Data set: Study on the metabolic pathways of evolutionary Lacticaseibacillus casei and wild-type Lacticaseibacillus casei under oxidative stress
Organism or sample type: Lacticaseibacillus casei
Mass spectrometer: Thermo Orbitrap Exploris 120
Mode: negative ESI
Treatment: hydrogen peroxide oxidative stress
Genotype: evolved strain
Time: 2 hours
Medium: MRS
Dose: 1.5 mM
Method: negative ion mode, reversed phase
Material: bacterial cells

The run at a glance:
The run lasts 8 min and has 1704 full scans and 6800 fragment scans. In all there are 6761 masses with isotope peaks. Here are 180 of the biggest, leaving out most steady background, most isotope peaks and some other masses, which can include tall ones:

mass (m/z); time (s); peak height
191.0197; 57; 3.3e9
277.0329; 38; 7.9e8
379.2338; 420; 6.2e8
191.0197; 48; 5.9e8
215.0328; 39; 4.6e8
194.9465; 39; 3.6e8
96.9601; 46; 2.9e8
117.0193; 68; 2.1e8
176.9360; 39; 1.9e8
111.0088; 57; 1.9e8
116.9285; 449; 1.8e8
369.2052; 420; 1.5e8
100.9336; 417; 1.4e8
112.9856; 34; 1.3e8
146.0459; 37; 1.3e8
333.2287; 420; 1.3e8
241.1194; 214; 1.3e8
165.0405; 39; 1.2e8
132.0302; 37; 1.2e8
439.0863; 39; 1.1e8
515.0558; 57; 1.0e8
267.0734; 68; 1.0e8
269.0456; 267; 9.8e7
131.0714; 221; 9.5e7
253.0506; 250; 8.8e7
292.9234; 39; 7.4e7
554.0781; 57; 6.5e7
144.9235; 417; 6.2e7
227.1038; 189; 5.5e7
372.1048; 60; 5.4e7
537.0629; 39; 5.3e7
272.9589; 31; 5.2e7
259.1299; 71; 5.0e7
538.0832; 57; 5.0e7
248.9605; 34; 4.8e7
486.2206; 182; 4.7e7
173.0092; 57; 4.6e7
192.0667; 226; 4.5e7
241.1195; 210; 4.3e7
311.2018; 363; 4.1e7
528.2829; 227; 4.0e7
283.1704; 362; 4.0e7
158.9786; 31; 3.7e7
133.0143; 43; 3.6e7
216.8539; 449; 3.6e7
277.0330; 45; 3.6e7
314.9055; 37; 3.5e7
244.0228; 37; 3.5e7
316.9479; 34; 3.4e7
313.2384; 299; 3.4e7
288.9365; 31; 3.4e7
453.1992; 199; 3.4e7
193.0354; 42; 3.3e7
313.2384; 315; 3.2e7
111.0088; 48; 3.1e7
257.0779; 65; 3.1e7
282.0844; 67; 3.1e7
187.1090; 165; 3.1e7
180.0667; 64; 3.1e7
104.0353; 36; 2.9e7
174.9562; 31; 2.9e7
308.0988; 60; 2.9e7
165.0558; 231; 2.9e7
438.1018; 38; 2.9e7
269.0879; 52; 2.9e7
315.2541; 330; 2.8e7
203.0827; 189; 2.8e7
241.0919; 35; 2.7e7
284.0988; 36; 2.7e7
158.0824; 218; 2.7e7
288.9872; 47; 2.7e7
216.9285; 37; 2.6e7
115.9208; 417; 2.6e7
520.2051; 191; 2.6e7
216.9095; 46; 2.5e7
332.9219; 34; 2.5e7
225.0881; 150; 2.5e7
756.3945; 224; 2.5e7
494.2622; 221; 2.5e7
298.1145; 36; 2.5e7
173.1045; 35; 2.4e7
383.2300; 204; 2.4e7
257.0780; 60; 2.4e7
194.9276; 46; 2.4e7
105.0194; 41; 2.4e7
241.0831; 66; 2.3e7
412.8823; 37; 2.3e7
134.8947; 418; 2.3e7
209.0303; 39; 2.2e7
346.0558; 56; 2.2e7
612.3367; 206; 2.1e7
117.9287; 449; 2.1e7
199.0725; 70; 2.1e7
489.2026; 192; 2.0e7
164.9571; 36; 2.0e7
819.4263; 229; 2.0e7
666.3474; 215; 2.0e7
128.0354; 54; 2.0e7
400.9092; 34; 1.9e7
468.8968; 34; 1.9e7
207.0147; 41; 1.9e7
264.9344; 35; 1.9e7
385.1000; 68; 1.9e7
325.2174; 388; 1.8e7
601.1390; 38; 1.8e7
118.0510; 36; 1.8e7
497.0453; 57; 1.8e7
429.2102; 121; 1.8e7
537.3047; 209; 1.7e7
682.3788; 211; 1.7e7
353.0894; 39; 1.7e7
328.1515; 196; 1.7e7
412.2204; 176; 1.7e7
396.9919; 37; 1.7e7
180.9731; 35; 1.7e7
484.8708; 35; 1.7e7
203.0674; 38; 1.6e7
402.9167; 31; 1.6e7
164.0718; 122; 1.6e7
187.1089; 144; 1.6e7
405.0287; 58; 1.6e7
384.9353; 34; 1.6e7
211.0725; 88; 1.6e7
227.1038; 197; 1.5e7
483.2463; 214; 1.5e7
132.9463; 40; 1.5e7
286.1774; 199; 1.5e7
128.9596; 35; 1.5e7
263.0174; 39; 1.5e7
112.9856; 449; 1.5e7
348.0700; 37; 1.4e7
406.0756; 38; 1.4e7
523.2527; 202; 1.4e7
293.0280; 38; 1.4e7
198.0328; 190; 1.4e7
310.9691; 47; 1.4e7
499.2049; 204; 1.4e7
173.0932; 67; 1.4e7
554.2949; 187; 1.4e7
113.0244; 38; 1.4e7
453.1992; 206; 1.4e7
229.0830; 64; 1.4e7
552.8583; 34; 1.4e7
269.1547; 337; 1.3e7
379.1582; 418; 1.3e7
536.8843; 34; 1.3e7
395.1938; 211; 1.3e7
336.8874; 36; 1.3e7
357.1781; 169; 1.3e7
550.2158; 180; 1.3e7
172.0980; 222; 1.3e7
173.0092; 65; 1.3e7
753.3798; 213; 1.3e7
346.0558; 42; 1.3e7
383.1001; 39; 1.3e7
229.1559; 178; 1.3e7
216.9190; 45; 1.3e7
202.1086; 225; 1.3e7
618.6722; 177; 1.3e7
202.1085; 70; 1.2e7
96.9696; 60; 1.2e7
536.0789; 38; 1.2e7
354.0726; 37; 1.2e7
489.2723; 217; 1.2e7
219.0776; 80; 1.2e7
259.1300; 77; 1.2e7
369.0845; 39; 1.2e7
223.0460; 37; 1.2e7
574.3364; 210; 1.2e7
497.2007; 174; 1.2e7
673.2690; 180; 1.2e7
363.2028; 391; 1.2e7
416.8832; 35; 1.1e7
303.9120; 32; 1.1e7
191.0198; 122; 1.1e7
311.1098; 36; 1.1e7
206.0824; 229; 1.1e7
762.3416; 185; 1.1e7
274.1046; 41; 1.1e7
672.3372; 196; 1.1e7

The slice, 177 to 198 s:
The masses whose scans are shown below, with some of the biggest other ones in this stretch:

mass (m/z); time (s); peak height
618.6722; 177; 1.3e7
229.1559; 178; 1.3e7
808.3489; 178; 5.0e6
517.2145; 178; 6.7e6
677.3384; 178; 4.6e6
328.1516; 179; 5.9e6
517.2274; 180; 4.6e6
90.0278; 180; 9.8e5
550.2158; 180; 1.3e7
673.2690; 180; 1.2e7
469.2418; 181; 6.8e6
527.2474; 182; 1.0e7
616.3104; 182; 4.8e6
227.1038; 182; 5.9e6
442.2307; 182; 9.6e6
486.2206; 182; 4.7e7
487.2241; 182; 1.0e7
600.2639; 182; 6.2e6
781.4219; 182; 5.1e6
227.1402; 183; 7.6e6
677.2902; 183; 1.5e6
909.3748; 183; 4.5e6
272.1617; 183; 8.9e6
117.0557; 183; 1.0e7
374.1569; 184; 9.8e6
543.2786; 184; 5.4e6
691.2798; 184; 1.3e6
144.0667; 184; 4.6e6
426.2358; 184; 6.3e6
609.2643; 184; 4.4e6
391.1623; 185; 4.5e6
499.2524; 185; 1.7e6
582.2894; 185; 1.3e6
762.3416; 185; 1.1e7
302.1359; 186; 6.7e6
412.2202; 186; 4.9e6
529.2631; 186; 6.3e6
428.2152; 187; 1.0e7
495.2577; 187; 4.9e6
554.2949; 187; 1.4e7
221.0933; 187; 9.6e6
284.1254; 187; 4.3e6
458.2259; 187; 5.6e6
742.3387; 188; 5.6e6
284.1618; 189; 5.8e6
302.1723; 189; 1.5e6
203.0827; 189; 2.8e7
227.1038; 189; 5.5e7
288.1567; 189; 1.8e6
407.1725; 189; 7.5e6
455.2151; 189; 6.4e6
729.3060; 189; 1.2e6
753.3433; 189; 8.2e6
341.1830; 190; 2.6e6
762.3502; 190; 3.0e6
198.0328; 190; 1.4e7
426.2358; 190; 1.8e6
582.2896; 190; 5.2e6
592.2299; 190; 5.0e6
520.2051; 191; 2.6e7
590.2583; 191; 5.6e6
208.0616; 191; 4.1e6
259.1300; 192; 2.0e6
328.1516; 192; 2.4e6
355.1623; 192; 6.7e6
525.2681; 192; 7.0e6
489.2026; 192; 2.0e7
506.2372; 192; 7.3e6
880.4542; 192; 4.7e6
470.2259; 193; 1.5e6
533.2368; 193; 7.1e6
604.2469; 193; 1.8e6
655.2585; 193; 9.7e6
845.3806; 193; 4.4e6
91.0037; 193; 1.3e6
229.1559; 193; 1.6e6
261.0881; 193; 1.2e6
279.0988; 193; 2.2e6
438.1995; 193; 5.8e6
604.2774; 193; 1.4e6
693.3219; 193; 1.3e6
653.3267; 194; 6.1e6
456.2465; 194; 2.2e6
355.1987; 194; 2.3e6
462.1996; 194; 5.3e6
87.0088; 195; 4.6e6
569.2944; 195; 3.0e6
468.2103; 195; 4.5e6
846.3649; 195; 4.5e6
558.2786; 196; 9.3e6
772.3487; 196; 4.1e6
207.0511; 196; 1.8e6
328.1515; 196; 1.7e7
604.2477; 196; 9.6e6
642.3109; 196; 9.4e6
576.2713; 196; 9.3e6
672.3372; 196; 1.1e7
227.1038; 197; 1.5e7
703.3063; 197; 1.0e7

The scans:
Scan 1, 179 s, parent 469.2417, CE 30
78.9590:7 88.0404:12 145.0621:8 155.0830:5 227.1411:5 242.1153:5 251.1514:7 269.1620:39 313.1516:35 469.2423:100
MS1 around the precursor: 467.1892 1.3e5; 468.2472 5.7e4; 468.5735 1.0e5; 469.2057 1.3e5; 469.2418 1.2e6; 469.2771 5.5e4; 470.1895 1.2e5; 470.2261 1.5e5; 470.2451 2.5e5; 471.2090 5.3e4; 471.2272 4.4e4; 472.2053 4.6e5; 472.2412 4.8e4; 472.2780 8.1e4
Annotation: Likely formula C20H34N6O7 ([M-H]-, ion C20H33N6O7-). This scan alone may not settle the call.
Assigned peaks: m/z 469.2423 precursor; m/z 313.1516 C13H21N4O5- loss of C7H12N2O2; m/z 269.1620 C12H21N4O3-; m/z 251.1514 C12H19N4O2-; m/z 242.1153 C10H16N3O4-; m/z 227.1411 C11H19N2O3-; m/z 155.0830 C7H11N2O2-; m/z 145.0621 C5H9N2O3-; m/z 88.0404 C3H6NO2-

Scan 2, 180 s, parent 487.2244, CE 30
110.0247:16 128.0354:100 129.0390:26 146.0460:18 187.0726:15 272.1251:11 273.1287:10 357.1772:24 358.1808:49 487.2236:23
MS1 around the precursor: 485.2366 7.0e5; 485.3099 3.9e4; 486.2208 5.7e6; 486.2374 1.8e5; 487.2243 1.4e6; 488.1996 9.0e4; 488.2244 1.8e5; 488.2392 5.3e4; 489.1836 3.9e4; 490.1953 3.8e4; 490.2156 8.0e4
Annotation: Composition C20H32N5O9-; not identified further. The selected precursor is its M+1 isotope peak.

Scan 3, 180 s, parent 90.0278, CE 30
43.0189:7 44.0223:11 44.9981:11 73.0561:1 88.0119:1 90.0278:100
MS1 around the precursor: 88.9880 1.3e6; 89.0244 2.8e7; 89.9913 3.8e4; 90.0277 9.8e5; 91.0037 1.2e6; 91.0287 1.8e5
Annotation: Composition C3H5O3-; not identified further. The selected precursor is its M+1 isotope peak.

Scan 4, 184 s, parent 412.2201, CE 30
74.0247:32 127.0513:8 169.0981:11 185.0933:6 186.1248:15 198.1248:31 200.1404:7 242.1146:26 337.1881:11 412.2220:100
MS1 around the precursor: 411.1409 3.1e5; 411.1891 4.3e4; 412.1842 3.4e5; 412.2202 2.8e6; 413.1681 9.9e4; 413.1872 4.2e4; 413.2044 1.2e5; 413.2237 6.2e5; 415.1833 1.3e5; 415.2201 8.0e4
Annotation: [M-H]- of C18H31N5O6; a weak lead is CCC(C)C(N)C(=O)N1CCCC1C(=O)NC(C)C(=O)NCC(=O)NCC(=O)O or something close to it.
Assigned peaks: m/z 412.2220 precursor; m/z 337.1881 C16H25N4O4- loss of C2H5NO2; m/z 242.1146 C10H16N3O4- loss of C8H14N2O2; m/z 200.1404 C9H18N3O2-; m/z 198.1248 C9H16N3O2-; m/z 186.1248 C8H16N3O2-; m/z 185.0933 C8H13N2O3-; m/z 169.0981 C8H13N2O2-; m/z 127.0513 C5H7N2O2-; m/z 74.0247 C2H4NO2-

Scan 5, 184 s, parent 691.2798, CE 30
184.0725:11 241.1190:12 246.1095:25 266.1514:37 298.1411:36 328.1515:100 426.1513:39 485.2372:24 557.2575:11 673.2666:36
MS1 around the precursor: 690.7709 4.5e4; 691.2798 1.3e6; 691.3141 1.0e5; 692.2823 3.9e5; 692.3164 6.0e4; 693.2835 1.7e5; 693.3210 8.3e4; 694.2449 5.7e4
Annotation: Ion formula probably C27H43N6O15-. This ion alone may not settle the call.
Assigned peaks: m/z 485.2372 C20H33N6O8-; m/z 426.1513 C18H24N3O9-; m/z 328.1515 C14H22N3O6-; m/z 298.1411 C13H20N3O5-; m/z 266.1514 C13H20N3O3-; m/z 246.1095 C9H16N3O5-; m/z 241.1190 C11H17N2O4-; m/z 184.0725 C7H10N3O3-

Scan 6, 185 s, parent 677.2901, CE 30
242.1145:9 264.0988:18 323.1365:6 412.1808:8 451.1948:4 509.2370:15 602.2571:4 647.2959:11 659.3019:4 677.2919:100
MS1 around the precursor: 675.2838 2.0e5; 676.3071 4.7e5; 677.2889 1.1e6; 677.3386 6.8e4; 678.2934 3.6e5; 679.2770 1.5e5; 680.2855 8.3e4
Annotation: Likely formula C29H42N8O11 ([M-H]-, ion C29H41N8O11-). This scan alone may not settle the call.
Assigned peaks: m/z 677.2919 precursor; m/z 602.2571 C27H36N7O9- loss of C2H5NO2; m/z 509.2370 C22H33N6O8- loss of C7H8N2O3; m/z 451.1948 C19H27N6O7-; m/z 412.1808 C12H26N7O9-; m/z 264.0988 C12H14N3O4-; m/z 242.1145 C10H16N3O4-

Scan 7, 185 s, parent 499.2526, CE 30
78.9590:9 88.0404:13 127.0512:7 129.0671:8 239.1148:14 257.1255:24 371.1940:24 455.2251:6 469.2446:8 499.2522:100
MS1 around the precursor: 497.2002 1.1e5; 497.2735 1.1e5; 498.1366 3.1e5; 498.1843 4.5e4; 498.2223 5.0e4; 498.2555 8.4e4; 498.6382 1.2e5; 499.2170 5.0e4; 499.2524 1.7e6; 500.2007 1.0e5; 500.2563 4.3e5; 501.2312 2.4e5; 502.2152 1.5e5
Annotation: Low-mass fragments fit 129.0671 C5H9N2O2-, 127.0512 C5H7N2O2-, 88.0404 C3H6NO2-. Candidate ion formulas, none certain: C21H35N6O8- 0.30.

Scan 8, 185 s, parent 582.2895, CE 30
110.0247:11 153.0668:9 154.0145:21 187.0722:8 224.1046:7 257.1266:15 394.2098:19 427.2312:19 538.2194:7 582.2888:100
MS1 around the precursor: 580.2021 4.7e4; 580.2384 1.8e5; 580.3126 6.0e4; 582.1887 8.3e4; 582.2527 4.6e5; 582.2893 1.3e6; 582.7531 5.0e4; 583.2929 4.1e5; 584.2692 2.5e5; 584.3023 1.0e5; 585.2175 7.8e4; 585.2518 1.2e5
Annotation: Likely formula C25H41N7O9 ([M-H]-, ion C25H40N7O9-). This scan alone may not settle the call.
Assigned peaks: m/z 582.2888 precursor; m/z 427.2312 C18H31N6O6- loss of C7H9NO3; m/z 394.2098 C18H28N5O5- loss of C7H12N2O4; m/z 257.1266 C12H19NO5-•; m/z 224.1046 C10H14N3O3-; m/z 187.0722 C7H11N2O4-; m/z 154.0145 C6H4NO4-; m/z 153.0668 C7H9N2O2-; m/z 110.0247 C5H4NO2-

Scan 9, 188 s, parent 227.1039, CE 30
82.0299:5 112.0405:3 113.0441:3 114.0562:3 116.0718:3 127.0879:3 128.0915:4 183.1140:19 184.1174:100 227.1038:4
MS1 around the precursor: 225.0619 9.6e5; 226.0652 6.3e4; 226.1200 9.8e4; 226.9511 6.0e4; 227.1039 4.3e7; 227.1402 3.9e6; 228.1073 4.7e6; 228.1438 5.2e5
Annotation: Composition C10H15N2O4-; not identified further. Possibly formed in the source. Some main peaks are unassigned, so the spectrum may be mixed.

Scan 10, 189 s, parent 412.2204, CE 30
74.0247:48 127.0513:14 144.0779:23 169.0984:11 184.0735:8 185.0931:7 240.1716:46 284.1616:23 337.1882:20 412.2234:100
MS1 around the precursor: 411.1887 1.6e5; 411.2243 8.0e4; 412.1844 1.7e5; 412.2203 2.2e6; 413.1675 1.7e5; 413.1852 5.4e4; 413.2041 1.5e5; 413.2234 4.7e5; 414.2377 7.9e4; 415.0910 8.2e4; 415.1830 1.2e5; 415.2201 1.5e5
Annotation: Losses from the precursor: C2H5NO2 to 337.1882. Candidate ion formulas, none certain: C18H30N5O6- 0.51. The first would be C18H31N5O6 as [M-H]-. Under C18H30N5O6-: fragment formulas: 337.1882 C16H25N4O4-, 284.1616 C13H22N3O4-, 240.1716 C12H22N3O2-, 185.0931 C8H13N2O3-, 184.0735 C7H10N3O3-, 169.0984 C8H13N2O2-, 144.0779 C5H10N3O2-, 127.0513 C5H7N2O2-, 74.0247 C2H4NO2-.

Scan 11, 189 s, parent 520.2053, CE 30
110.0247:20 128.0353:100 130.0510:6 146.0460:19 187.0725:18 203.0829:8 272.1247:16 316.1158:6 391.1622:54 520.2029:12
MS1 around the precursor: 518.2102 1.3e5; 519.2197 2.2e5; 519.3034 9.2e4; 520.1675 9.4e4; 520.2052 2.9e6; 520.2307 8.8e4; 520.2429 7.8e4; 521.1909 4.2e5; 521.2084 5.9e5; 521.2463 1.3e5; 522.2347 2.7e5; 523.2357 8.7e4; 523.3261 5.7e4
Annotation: Composition C23H30N5O9-; not identified further. Likely class: Carboxylic acids and derivatives.
Assigned peaks: m/z 520.2029 precursor; m/z 391.1622 C18H23N4O6- loss of C5H7NO3; m/z 316.1158 C12H18N3O7-; m/z 272.1247 C11H18N3O5-; m/z 203.0829 C11H11N2O2-; m/z 187.0725 C7H11N2O4-; m/z 146.0460 C5H8NO4-; m/z 130.0510 C5H8NO3-; m/z 128.0353 C5H6NO3-; m/z 110.0247 C5H4NO2-

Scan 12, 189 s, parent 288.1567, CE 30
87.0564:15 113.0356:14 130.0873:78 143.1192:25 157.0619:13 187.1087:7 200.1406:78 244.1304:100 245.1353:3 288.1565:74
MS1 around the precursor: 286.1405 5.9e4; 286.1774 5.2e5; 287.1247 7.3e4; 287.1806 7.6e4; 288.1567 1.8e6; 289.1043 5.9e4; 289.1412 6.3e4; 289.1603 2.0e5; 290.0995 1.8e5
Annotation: Likely formula C12H23N3O5 ([M-H]-, ion C12H22N3O5-).
Candidates for C12H23N3O5 [M-H]-, with the chance of each: Thr-Gly-Ile, CCC(C)C(NC(=O)CNC(=O)C(N)C(C)O)C(=O)O: 0.07; Thr-Gly-Leu, CC(C)CC(NC(=O)CNC(=O)C(N)C(C)O)C(=O)O: 0.05; Gly-Thr-Leu, CC(C)CC(NC(=O)C(NC(=O)CN)C(C)O)C(=O)O: 0.03; other: 0.85
Assigned peaks: m/z 288.1565 precursor; m/z 244.1304 C10H18N3O4- loss of C2H4O; m/z 200.1406 C9H18N3O2- loss of C3H4O3; m/z 187.1087 C8H15N2O3- loss of C4H7NO2; m/z 157.0619 C6H9N2O3- loss of C6H13NO2; m/z 143.1192 C7H15N2O- loss of C5H7NO4; m/z 130.0873 C6H12NO2- loss of C6H10N2O3; m/z 113.0356 C4H5N2O2- loss of C8H17NO3; m/z 87.0564 C3H7N2O-

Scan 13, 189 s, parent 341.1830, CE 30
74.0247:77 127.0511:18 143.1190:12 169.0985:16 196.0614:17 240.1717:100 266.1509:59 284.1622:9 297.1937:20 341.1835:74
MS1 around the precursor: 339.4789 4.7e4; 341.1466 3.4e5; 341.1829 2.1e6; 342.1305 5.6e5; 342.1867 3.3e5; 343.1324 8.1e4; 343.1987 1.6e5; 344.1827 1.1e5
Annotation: Composition C15H25N4O5-; not identified further.
Assigned peaks: m/z 341.1835 precursor; m/z 297.1937 C14H25N4O3- loss of CO2; m/z 284.1622 C13H22N3O4- loss of C2H3NO; m/z 266.1509 C13H20N3O3- loss of C2H5NO2; m/z 240.1717 C12H22N3O2- loss of C3H3NO3; m/z 196.0614 C9H10NO4- loss of C6H15N3O; m/z 169.0985 C8H13N2O2- loss of C7H12N2O3; m/z 143.1190 C7H15N2O- loss of C8H10N2O4; m/z 127.0511 C5H7N2O2-; m/z 74.0247 C2H4NO2-

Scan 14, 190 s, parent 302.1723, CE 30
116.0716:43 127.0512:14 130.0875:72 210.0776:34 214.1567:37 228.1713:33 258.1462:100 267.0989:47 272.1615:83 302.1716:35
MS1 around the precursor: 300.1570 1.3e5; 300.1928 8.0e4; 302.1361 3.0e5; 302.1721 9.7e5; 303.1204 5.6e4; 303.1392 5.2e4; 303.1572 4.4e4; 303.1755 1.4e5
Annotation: Likely formula C13H25N3O5 ([M-H]-, ion C13H24N3O5-).
Assigned peaks: m/z 302.1716 precursor; m/z 272.1615 C12H22N3O4- loss of CH2O; m/z 258.1462 C11H20N3O4- loss of C2H4O; m/z 228.1713 C11H22N3O2- loss of C2H2O3; m/z 214.1567 C10H20N3O2- loss of C3H4O3; m/z 210.0776 C10H12NO4-; m/z 130.0875 C6H12NO2- loss of C7H12N2O3; m/z 127.0512 C5H7N2O2- loss of C8H17NO3; m/z 116.0716 C5H10NO2- loss of C8H14N2O3

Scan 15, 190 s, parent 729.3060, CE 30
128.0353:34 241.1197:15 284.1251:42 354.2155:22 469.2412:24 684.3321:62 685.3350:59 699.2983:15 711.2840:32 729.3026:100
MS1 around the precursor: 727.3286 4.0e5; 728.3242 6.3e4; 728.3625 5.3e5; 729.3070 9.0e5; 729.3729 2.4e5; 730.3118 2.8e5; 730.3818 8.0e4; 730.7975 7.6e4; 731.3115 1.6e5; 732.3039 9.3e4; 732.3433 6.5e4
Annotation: Low-mass fragments fit 128.0353 C5H6NO3-.

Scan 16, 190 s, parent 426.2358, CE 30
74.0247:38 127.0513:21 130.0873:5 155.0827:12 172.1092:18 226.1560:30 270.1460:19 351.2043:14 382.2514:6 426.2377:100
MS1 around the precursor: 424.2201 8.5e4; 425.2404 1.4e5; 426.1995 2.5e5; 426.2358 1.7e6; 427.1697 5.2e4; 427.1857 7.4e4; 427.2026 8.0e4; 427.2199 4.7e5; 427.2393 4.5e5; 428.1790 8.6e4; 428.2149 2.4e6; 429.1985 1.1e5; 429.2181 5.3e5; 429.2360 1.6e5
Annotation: Likely formula C19H33N5O6 ([M-H]-, ion C19H32N5O6-).
Candidates for C19H33N5O6 [M-H]-, with the chance of each: CC(C)C(N)C(=O)NCC(=O)N1CCCC1C(=O)NC(C(=O)NCC(=O)O)C(C)C (in silico): 0.10; CC(C)C(N)C(=O)N1CCCC1C(=O)NCC(=O)NC(C(=O)NCC(=O)O)C(C)C: 0.04; other: 0.86
Assigned peaks: m/z 426.2377 precursor; m/z 351.2043 C17H27N4O4- loss of C2H5NO2; m/z 270.1460 C12H20N3O4- loss of C7H12N2O2; m/z 226.1560 C11H20N3O2-; m/z 172.1092 C7H14N3O2-; m/z 155.0827 C7H11N2O2-; m/z 130.0873 C6H12NO2-; m/z 127.0513 C5H7N2O2-; m/z 74.0247 C2H4NO2-

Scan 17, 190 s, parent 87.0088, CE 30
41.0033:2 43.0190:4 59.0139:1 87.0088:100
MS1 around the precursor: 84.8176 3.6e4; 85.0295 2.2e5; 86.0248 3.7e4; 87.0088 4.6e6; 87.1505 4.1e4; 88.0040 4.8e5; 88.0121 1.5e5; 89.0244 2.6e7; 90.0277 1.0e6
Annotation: Composition C3H3O3-; not identified further. Possibly formed in the source.
Assigned peaks: m/z 87.0088 precursor; m/z 59.0139 C2H3O2- loss of CO; m/z 43.0190 C2H3O- loss of CO2; m/z 41.0033 C2HO- loss of CH2O2

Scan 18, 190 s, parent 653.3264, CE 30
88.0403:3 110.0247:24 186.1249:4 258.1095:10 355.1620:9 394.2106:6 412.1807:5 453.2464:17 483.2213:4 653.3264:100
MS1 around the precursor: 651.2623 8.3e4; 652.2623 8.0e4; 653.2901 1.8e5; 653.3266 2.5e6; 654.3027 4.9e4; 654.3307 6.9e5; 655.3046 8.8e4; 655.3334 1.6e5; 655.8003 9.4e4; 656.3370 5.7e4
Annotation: Likely formula C28H46N8O10 ([M-H]-, ion C28H45N8O10-).
Assigned peaks: m/z 653.3264 precursor; m/z 483.2213 C20H31N6O8- loss of C8H14N2O2; m/z 412.1807 C12H26N7O9-; m/z 394.2106 C18H28N5O5-; m/z 258.1095 C10H16N3O5-; m/z 186.1249 C8H16N3O2-; m/z 110.0247 C5H4NO2-; m/z 88.0403 C3H6NO2-

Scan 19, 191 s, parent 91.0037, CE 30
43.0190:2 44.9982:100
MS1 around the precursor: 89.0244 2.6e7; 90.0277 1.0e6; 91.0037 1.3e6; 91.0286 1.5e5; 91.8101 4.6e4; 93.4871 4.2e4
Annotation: Composition C2H3O4-; not identified further. This scan alone may not settle the call.
Assigned peaks: m/z 44.9982 CHO2- loss of CH2O2

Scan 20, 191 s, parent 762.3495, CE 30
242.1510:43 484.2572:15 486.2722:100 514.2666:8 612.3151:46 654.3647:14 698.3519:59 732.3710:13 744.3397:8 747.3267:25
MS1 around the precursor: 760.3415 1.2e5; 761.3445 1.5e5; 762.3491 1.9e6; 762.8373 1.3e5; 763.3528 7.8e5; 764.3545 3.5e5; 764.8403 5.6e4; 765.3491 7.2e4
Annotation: Likely formula C35H53N7O10S ([M-H]-, ion C35H52N7O10S-).
Assigned peaks: m/z 747.3267 C34H49N7O10S-•; m/z 744.3397 C35H50N7O9S- loss of H2O; m/z 698.3519 C34H48N7O9- loss of CH4OS; m/z 612.3151 C30H42N7O7- loss of C5H10O3S; m/z 242.1510 C11H20N3O3-

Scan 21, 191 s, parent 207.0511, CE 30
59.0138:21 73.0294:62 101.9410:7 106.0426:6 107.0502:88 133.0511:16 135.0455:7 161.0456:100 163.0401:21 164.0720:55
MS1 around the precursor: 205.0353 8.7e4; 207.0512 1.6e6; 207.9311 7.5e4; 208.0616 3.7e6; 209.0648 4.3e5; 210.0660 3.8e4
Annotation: Composition C7H11O7-; not identified further.
Assigned peaks: m/z 161.0456 C6H9O5- loss of CH2O2; m/z 133.0511 C5H9O4- loss of C2H2O3; m/z 73.0294 C3H5O2- loss of C4H6O5; m/z 59.0138 C2H3O2- loss of C5H8O5

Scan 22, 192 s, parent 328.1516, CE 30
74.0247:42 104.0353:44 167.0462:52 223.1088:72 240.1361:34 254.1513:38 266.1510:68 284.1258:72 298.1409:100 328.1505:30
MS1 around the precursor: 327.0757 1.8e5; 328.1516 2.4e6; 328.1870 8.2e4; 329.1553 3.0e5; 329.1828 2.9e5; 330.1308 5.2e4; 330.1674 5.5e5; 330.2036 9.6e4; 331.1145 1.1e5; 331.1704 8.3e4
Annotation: Likely formula C14H23N3O6 ([M-H]-, ion C14H22N3O6-).
Assigned peaks: m/z 328.1505 precursor; m/z 298.1409 C13H20N3O5- loss of CH2O; m/z 284.1258 C12H18N3O5- loss of C2H4O; m/z 266.1510 C13H20N3O3- loss of CH2O3; m/z 254.1513 C12H20N3O3- loss of C2H2O3; m/z 240.1361 C11H18N3O3- loss of C3H4O3; m/z 223.1088 C11H15N2O3- loss of C3H7NO3; m/z 167.0462 C7H7N2O3- loss of C7H15NO3; m/z 104.0353 C3H6NO3-; m/z 74.0247 C2H4NO2-

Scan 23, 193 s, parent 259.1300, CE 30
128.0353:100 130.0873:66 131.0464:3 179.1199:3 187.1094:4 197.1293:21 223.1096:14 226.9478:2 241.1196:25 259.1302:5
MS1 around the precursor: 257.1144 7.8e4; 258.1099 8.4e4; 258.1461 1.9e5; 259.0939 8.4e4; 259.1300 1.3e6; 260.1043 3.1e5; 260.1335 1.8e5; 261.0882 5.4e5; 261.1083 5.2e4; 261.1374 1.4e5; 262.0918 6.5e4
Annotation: Composition C11H19N2O5-; not identified further.
Assigned peaks: m/z 259.1302 precursor; m/z 241.1196 C11H17N2O4- loss of H2O; m/z 223.1096 C11H15N2O3- loss of 2 H2O; m/z 197.1293 C10H17N2O2- loss of CH2O3; m/z 130.0873 C6H12NO2- loss of C5H7NO3; m/z 128.0353 C5H6NO3- loss of C6H13NO2

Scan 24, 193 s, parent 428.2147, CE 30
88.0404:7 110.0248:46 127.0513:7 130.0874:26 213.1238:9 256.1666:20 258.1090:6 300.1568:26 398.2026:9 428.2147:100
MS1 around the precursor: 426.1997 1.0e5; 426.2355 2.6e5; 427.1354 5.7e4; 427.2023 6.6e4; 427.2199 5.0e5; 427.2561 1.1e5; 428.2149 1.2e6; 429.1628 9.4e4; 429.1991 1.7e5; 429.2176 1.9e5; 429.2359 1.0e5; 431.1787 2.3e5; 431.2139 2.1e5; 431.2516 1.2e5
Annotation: Likely formula C18H31N5O7 ([M-H]-, ion C18H30N5O7-). This scan alone may not settle the call.
Assigned peaks: m/z 428.2147 precursor; m/z 300.1568 C13H22N3O5- loss of C5H8N2O2; m/z 258.1090 C10H16N3O5- loss of C8H14N2O2; m/z 256.1666 C12H22N3O3- loss of C6H8N2O4; m/z 213.1238 C10H17N2O3-; m/z 130.0874 C6H12NO2-; m/z 127.0513 C5H7N2O2-; m/z 110.0248 C5H4NO2-; m/z 88.0404 C3H6NO2-

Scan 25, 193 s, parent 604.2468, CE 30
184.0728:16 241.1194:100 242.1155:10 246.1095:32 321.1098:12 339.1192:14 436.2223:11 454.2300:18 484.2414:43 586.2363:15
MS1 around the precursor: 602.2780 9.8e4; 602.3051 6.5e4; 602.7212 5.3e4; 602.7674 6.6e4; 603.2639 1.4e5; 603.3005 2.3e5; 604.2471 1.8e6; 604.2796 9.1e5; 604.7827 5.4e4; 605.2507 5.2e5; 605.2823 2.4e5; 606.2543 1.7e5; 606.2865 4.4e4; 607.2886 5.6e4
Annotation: Likely formula C24H39N5O13 ([M-H]-, ion C24H38N5O13-).
Assigned peaks: m/z 586.2363 C24H36N5O12- loss of H2O; m/z 436.2223 C22H32N2O7-•; m/z 339.1192 C15H19N2O7-; m/z 321.1098 C15H17N2O6-; m/z 246.1095 C9H16N3O5-; m/z 242.1155 C10H16N3O4-; m/z 241.1194 C11H17N2O4-; m/z 184.0728 C7H10N3O3-

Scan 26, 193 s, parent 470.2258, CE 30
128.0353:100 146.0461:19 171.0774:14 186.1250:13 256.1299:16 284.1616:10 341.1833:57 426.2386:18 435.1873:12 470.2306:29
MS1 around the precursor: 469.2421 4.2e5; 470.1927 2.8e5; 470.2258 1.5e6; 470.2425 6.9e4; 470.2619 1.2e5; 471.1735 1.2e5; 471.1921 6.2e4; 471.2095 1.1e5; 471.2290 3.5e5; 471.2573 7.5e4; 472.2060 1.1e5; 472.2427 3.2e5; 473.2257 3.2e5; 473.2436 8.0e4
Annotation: Composition C20H32N5O8-; not identified further.
Assigned peaks: m/z 470.2306 precursor; m/z 435.1873 C20H27N4O7- loss of H2O + NH3; m/z 341.1833 C15H25N4O5- loss of C5H7NO3; m/z 284.1616 C13H22N3O4- loss of C7H10N2O4; m/z 256.1299 C11H18N3O4-; m/z 186.1250 C8H16N3O2-; m/z 171.0774 C7H11N2O3-; m/z 146.0461 C5H8NO4-; m/z 128.0353 C5H6NO3-

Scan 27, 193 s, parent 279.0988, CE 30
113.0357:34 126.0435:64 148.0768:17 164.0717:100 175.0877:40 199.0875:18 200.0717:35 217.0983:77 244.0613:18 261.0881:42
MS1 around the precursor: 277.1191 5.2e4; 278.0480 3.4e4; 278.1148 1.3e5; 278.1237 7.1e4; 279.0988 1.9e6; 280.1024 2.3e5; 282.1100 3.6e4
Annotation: [M-H]- of Asp-Phe (C13H16N2O5); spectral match. NC(CC(=O)O)C(=O)NC(Cc1ccccc1)C(=O)O.
Assigned peaks: m/z 261.0881 C13H13N2O4- loss of H2O; m/z 244.0613 C13H10NO4- loss of H2O + NH3; m/z 217.0983 C12H13N2O2- loss of CH2O3; m/z 200.0717 C12H10NO2- loss of CH5NO3; m/z 199.0875 C12H11N2O- loss of CH4O4; m/z 175.0877 C10H11N2O- loss of C3H4O4; m/z 164.0717 C9H10NO2- from *NC(Cc1ccccc1)C(=O)O; m/z 148.0768 C9H10NO- loss of C4H5NO4; m/z 126.0435 C5H6N2O2-•; m/z 113.0357 C4H5N2O2- loss of C9H10O3

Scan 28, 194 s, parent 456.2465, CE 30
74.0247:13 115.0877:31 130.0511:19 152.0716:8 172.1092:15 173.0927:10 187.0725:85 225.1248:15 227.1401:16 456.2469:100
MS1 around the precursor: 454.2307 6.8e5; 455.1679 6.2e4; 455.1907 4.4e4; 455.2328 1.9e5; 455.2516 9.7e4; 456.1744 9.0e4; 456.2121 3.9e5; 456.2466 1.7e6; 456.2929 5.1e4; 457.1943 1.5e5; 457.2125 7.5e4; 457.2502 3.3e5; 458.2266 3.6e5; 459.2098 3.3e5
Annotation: Likely formula C20H35N5O7 ([M-H]-, ion C20H34N5O7-). Likely class: Carboxylic acids and derivatives.
Assigned peaks: m/z 456.2469 precursor; m/z 227.1401 C11H19N2O3-; m/z 225.1248 C11H17N2O3-; m/z 187.0725 C7H11N2O4-; m/z 173.0927 C7H13N2O3-; m/z 172.1092 C7H14N3O2-; m/z 152.0716 C8H10NO2-; m/z 130.0511 C5H8NO3-; m/z 115.0877 C5H11N2O-; m/z 74.0247 C2H4NO2-

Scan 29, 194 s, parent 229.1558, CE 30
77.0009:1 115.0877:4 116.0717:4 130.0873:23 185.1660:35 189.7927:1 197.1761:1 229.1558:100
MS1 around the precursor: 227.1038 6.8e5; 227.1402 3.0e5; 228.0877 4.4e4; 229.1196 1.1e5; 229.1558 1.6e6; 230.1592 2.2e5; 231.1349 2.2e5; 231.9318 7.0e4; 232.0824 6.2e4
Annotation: Likely formula C11H22N2O3 ([M-H]-, ion C11H21N2O3-).
Candidates for C11H22N2O3 [M-H]-, with the chance of each: Valylleucine, CC(C)CC(NC(=O)C(N)C(C)C)C(=O)O: 0.24; ValylIsoleucine, CCC(C)C(NC(=O)C(N)C(C)C)C(=O)O: 0.15; Leucylvaline, CC(C)CC(N)C(=O)NC(C(=O)O)C(C)C: 0.03; other: 0.58
Assigned peaks: m/z 229.1558 precursor; m/z 185.1660 C10H21N2O- loss of CO2; m/z 130.0873 C6H12NO2- loss of C5H9NO; m/z 116.0717 C5H10NO2- loss of C6H11NO; m/z 115.0877 C5H11N2O- loss of C6H10O2

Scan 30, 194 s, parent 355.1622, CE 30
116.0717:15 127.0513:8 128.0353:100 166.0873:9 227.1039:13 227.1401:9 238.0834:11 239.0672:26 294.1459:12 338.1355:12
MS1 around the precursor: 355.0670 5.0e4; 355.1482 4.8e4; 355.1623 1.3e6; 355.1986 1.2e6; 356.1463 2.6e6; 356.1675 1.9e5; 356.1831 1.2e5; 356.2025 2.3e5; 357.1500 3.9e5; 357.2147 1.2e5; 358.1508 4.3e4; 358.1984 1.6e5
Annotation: Composition C15H23N4O6-; not identified further. Possibly formed in the source.
Assigned peaks: m/z 338.1355 C15H20N3O6- loss of NH3; m/z 294.1459 C14H20N3O4- loss of CH3NO2; m/z 239.0672 C10H11N2O5- loss of C5H12N2O; m/z 238.0834 C10H12N3O4- loss of C5H11NO2; m/z 227.1401 C11H19N2O3- loss of C4H4N2O3; m/z 227.1039 C10H15N2O4- loss of C5H8N2O2; m/z 166.0873 C9H12NO2- loss of C6H11N3O4; m/z 128.0353 C5H6NO3-; m/z 127.0513 C5H7N2O2-; m/z 116.0717 C5H10NO2-

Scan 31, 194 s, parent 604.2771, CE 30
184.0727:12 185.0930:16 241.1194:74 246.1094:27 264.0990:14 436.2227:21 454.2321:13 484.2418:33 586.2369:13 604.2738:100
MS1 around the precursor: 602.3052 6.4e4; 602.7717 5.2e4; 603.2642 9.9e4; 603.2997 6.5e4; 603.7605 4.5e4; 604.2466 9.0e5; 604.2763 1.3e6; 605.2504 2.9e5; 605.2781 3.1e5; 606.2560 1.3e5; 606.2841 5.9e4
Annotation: No annotation.

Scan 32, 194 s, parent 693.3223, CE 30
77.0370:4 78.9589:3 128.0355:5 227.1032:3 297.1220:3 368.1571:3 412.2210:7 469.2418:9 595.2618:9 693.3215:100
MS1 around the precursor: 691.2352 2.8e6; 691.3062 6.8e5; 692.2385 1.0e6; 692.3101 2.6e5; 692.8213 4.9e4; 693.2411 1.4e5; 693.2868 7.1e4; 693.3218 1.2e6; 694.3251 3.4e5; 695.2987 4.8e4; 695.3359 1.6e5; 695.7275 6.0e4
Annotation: Low-mass fragments fit 128.0355 C5H6NO3-.

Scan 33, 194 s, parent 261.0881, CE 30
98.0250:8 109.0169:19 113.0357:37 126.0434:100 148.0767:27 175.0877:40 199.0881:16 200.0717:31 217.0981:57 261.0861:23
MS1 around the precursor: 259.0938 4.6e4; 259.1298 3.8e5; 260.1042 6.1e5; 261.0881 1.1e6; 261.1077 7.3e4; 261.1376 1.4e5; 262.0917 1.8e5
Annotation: Appears at about the same time as scan 27, and together they fit one molecule, C13H16N2O5, as [M-H]- there and [M-H-H2O]- here. So this ion is probably C13H13N2O4-.
Assigned peaks: m/z 261.0861 precursor; m/z 217.0981 C12H13N2O2- loss of CO2; m/z 200.0717 C12H10NO2- loss of CH3NO2; m/z 199.0881 C12H11N2O- loss of CH2O3; m/z 175.0877 C10H11N2O- loss of C3H2O3; m/z 148.0767 C9H10NO- loss of C4H3NO3; m/z 126.0434 C5H6N2O2-•; m/z 113.0357 C4H5N2O2- loss of C9H8O2; m/z 109.0169 C5H3NO2-•; m/z 98.0250 C4H4NO2- loss of C9H9NO2

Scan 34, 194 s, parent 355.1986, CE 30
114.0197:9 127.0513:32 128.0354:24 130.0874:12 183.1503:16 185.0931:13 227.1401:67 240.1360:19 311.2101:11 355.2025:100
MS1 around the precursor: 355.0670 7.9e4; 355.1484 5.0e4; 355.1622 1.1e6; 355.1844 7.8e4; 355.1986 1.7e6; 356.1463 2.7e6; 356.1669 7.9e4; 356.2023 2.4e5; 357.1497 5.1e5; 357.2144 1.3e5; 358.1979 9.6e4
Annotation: Candidate ion formulas, none certain: C16H27N4O5- 0.75. The first would be C16H28N4O5 as [M-H]-. Under C16H27N4O5-: fragments: 240.1360 C11H18N3O3-, 227.1401 C11H19N2O3-, 185.0931 C8H13N2O3-, 183.1503 C10H19N2O-, 130.0874 C6H12NO2-, 128.0354 C5H6NO3-, 127.0513 C5H7N2O2-, 114.0197 C4H4NO3-.

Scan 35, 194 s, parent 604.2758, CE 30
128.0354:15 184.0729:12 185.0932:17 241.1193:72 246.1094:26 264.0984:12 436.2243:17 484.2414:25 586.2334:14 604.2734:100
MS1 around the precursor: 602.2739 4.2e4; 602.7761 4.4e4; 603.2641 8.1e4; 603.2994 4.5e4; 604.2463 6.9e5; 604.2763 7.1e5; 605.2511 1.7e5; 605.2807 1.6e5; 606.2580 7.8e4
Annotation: Low-mass fragments fit 128.0354 C5H6NO3-.

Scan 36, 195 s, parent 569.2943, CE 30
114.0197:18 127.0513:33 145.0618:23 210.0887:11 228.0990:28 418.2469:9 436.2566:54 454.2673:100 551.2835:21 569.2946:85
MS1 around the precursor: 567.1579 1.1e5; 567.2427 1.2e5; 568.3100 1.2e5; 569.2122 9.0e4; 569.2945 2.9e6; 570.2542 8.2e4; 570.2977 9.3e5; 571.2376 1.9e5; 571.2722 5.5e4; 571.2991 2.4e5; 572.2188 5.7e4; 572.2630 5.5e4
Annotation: [M-H]- of C25H42N6O9; a weak lead is CCC(C)C(NC(=O)C(N)CCC(=O)O)C(=O)NC(C(=O)N1CCCC1C(=O)NC(CC(N)=O)C(=O)O)C(C)C or something close to it.
Assigned peaks: m/z 569.2946 precursor; m/z 551.2835 C25H39N6O8- loss of H2O; m/z 454.2673 C21H36N5O6- loss of C4H5NO3; m/z 418.2469 C21H32N5O4- loss of C4H9NO5; m/z 228.0990 C9H14N3O4-; m/z 210.0887 C9H12N3O3-; m/z 145.0618 C5H9N2O3-; m/z 127.0513 C5H7N2O2-; m/z 114.0197 C4H4NO3-

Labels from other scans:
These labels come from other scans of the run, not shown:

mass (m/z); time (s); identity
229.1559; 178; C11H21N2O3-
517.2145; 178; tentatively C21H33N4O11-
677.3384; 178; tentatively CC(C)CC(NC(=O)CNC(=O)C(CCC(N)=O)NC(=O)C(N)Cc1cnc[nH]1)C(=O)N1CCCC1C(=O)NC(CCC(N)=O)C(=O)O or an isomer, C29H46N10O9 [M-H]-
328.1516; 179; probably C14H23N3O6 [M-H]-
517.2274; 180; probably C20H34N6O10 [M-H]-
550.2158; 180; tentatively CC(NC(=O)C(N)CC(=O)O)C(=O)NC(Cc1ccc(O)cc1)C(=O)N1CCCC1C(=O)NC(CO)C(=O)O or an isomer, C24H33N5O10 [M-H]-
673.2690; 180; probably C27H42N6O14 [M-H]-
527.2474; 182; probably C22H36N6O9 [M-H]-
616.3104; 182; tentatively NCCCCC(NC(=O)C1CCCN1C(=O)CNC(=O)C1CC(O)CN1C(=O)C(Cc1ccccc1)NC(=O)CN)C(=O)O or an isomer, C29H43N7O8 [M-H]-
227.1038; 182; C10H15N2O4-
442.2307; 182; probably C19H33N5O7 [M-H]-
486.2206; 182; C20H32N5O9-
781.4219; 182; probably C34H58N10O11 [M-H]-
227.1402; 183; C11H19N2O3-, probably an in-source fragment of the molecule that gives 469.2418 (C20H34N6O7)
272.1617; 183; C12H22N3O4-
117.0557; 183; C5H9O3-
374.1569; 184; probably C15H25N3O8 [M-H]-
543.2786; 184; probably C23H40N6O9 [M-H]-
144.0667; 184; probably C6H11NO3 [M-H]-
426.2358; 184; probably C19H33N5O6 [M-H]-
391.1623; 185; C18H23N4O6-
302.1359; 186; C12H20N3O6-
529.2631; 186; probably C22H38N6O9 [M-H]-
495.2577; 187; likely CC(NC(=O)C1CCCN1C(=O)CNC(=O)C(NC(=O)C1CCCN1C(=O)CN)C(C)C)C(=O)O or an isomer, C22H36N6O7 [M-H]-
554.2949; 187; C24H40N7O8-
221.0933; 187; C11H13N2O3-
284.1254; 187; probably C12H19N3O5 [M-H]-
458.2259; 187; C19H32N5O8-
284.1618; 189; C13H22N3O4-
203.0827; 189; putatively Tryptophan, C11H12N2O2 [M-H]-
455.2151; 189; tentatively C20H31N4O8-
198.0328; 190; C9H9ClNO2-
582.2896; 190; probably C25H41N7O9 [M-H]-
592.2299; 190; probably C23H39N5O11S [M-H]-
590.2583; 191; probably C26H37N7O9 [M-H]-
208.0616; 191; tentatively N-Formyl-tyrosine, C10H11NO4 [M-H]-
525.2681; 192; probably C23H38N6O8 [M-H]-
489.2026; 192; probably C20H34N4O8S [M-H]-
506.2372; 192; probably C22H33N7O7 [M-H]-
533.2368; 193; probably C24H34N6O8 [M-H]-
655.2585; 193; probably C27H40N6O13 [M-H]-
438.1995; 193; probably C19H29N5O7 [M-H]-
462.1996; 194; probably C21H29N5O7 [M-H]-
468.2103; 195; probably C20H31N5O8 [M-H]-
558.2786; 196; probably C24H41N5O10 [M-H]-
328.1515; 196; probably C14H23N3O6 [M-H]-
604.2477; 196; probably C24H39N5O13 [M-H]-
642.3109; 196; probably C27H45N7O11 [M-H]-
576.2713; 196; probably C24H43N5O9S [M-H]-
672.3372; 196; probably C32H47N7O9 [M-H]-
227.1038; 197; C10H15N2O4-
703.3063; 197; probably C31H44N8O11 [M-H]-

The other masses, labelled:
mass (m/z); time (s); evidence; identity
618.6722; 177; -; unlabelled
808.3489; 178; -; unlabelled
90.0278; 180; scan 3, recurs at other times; perhaps an isotope peak of C3H5O3- (perhaps background, or a peak's tail)
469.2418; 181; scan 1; probably C20H34N6O7 [M-H]-
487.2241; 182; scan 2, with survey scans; probably an isotope peak of 486.2206
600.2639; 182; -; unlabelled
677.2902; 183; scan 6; probably C29H42N8O11 [M-H]-
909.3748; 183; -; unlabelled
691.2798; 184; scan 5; tentatively C27H43N6O15-
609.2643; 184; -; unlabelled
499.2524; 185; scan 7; unlabelled
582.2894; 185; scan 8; probably C25H41N7O9 [M-H]-
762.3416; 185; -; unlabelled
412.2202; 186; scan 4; tentatively CCC(C)C(N)C(=O)N1CCCC1C(=O)NC(C)C(=O)NCC(=O)NCC(=O)O or an isomer, C18H31N5O6 [M-H]-
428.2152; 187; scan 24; probably C18H31N5O7 [M-H]-
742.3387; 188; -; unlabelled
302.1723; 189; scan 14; probably C13H25N3O5 [M-H]-
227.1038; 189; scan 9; probably C10H15N2O4- (the spectrum may be mixed)
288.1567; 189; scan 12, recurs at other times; probably C12H23N3O5 [M-H]- (perhaps background, or a peak's tail)
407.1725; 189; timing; probably [2M-H]- of the molecule that gives 203.0827 (putatively Tryptophan)
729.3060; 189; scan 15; unlabelled
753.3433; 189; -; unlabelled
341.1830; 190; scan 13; C15H25N4O5-
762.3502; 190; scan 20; probably C35H53N7O10S [M-H]-
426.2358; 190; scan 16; probably C19H33N5O6 [M-H]-
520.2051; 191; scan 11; C23H30N5O9-
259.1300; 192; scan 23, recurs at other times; C11H19N2O5- (perhaps background, or a peak's tail)
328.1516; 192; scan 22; probably C14H23N3O6 [M-H]-
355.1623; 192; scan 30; C15H23N4O6-
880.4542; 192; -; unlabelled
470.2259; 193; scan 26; C20H32N5O8-
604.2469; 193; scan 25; probably C24H39N5O13 [M-H]-
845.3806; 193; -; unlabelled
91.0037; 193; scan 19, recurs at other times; probably C2H3O4- (perhaps background, or a peak's tail)
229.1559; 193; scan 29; probably C11H22N2O3 [M-H]-
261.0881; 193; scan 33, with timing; probably [M-H-H2O]- of the molecule that gives 279.0988 (putatively Asp-Phe)
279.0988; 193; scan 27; putatively Asp-Phe, C13H16N2O5 [M-H]-
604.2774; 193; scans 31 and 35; unlabelled
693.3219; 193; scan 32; unlabelled
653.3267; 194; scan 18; probably C28H46N8O10 [M-H]-
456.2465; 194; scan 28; probably C20H35N5O7 [M-H]-
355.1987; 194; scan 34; unlabelled
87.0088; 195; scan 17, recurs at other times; C3H3O3- (perhaps background, or a peak's tail)
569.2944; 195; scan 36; tentatively CCC(C)C(NC(=O)C(N)CCC(=O)O)C(=O)NC(C(=O)N1CCCC1C(=O)NC(CC(N)=O)C(=O)O)C(C)C or an isomer, C25H42N6O9 [M-H]-
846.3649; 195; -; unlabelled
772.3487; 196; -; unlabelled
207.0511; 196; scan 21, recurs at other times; C7H11O7- (perhaps background, or a peak's tail)

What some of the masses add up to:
- At 181 s, 2 masses probably come from one molecule, C20H34N6O7: 469.2418 [M-H]- and 227.1402 fragment.
- At 189 s, 2 masses probably come from one molecule, putatively Tryptophan (C11H12N2O2): 203.0827 [M-H]- and 407.1725 [2M-H]-.
- At 193 s, 2 masses probably come from one molecule, putatively Asp-Phe (C13H16N2O5): 279.0988 [M-H]- and 261.0881 [M-H-H2O]-.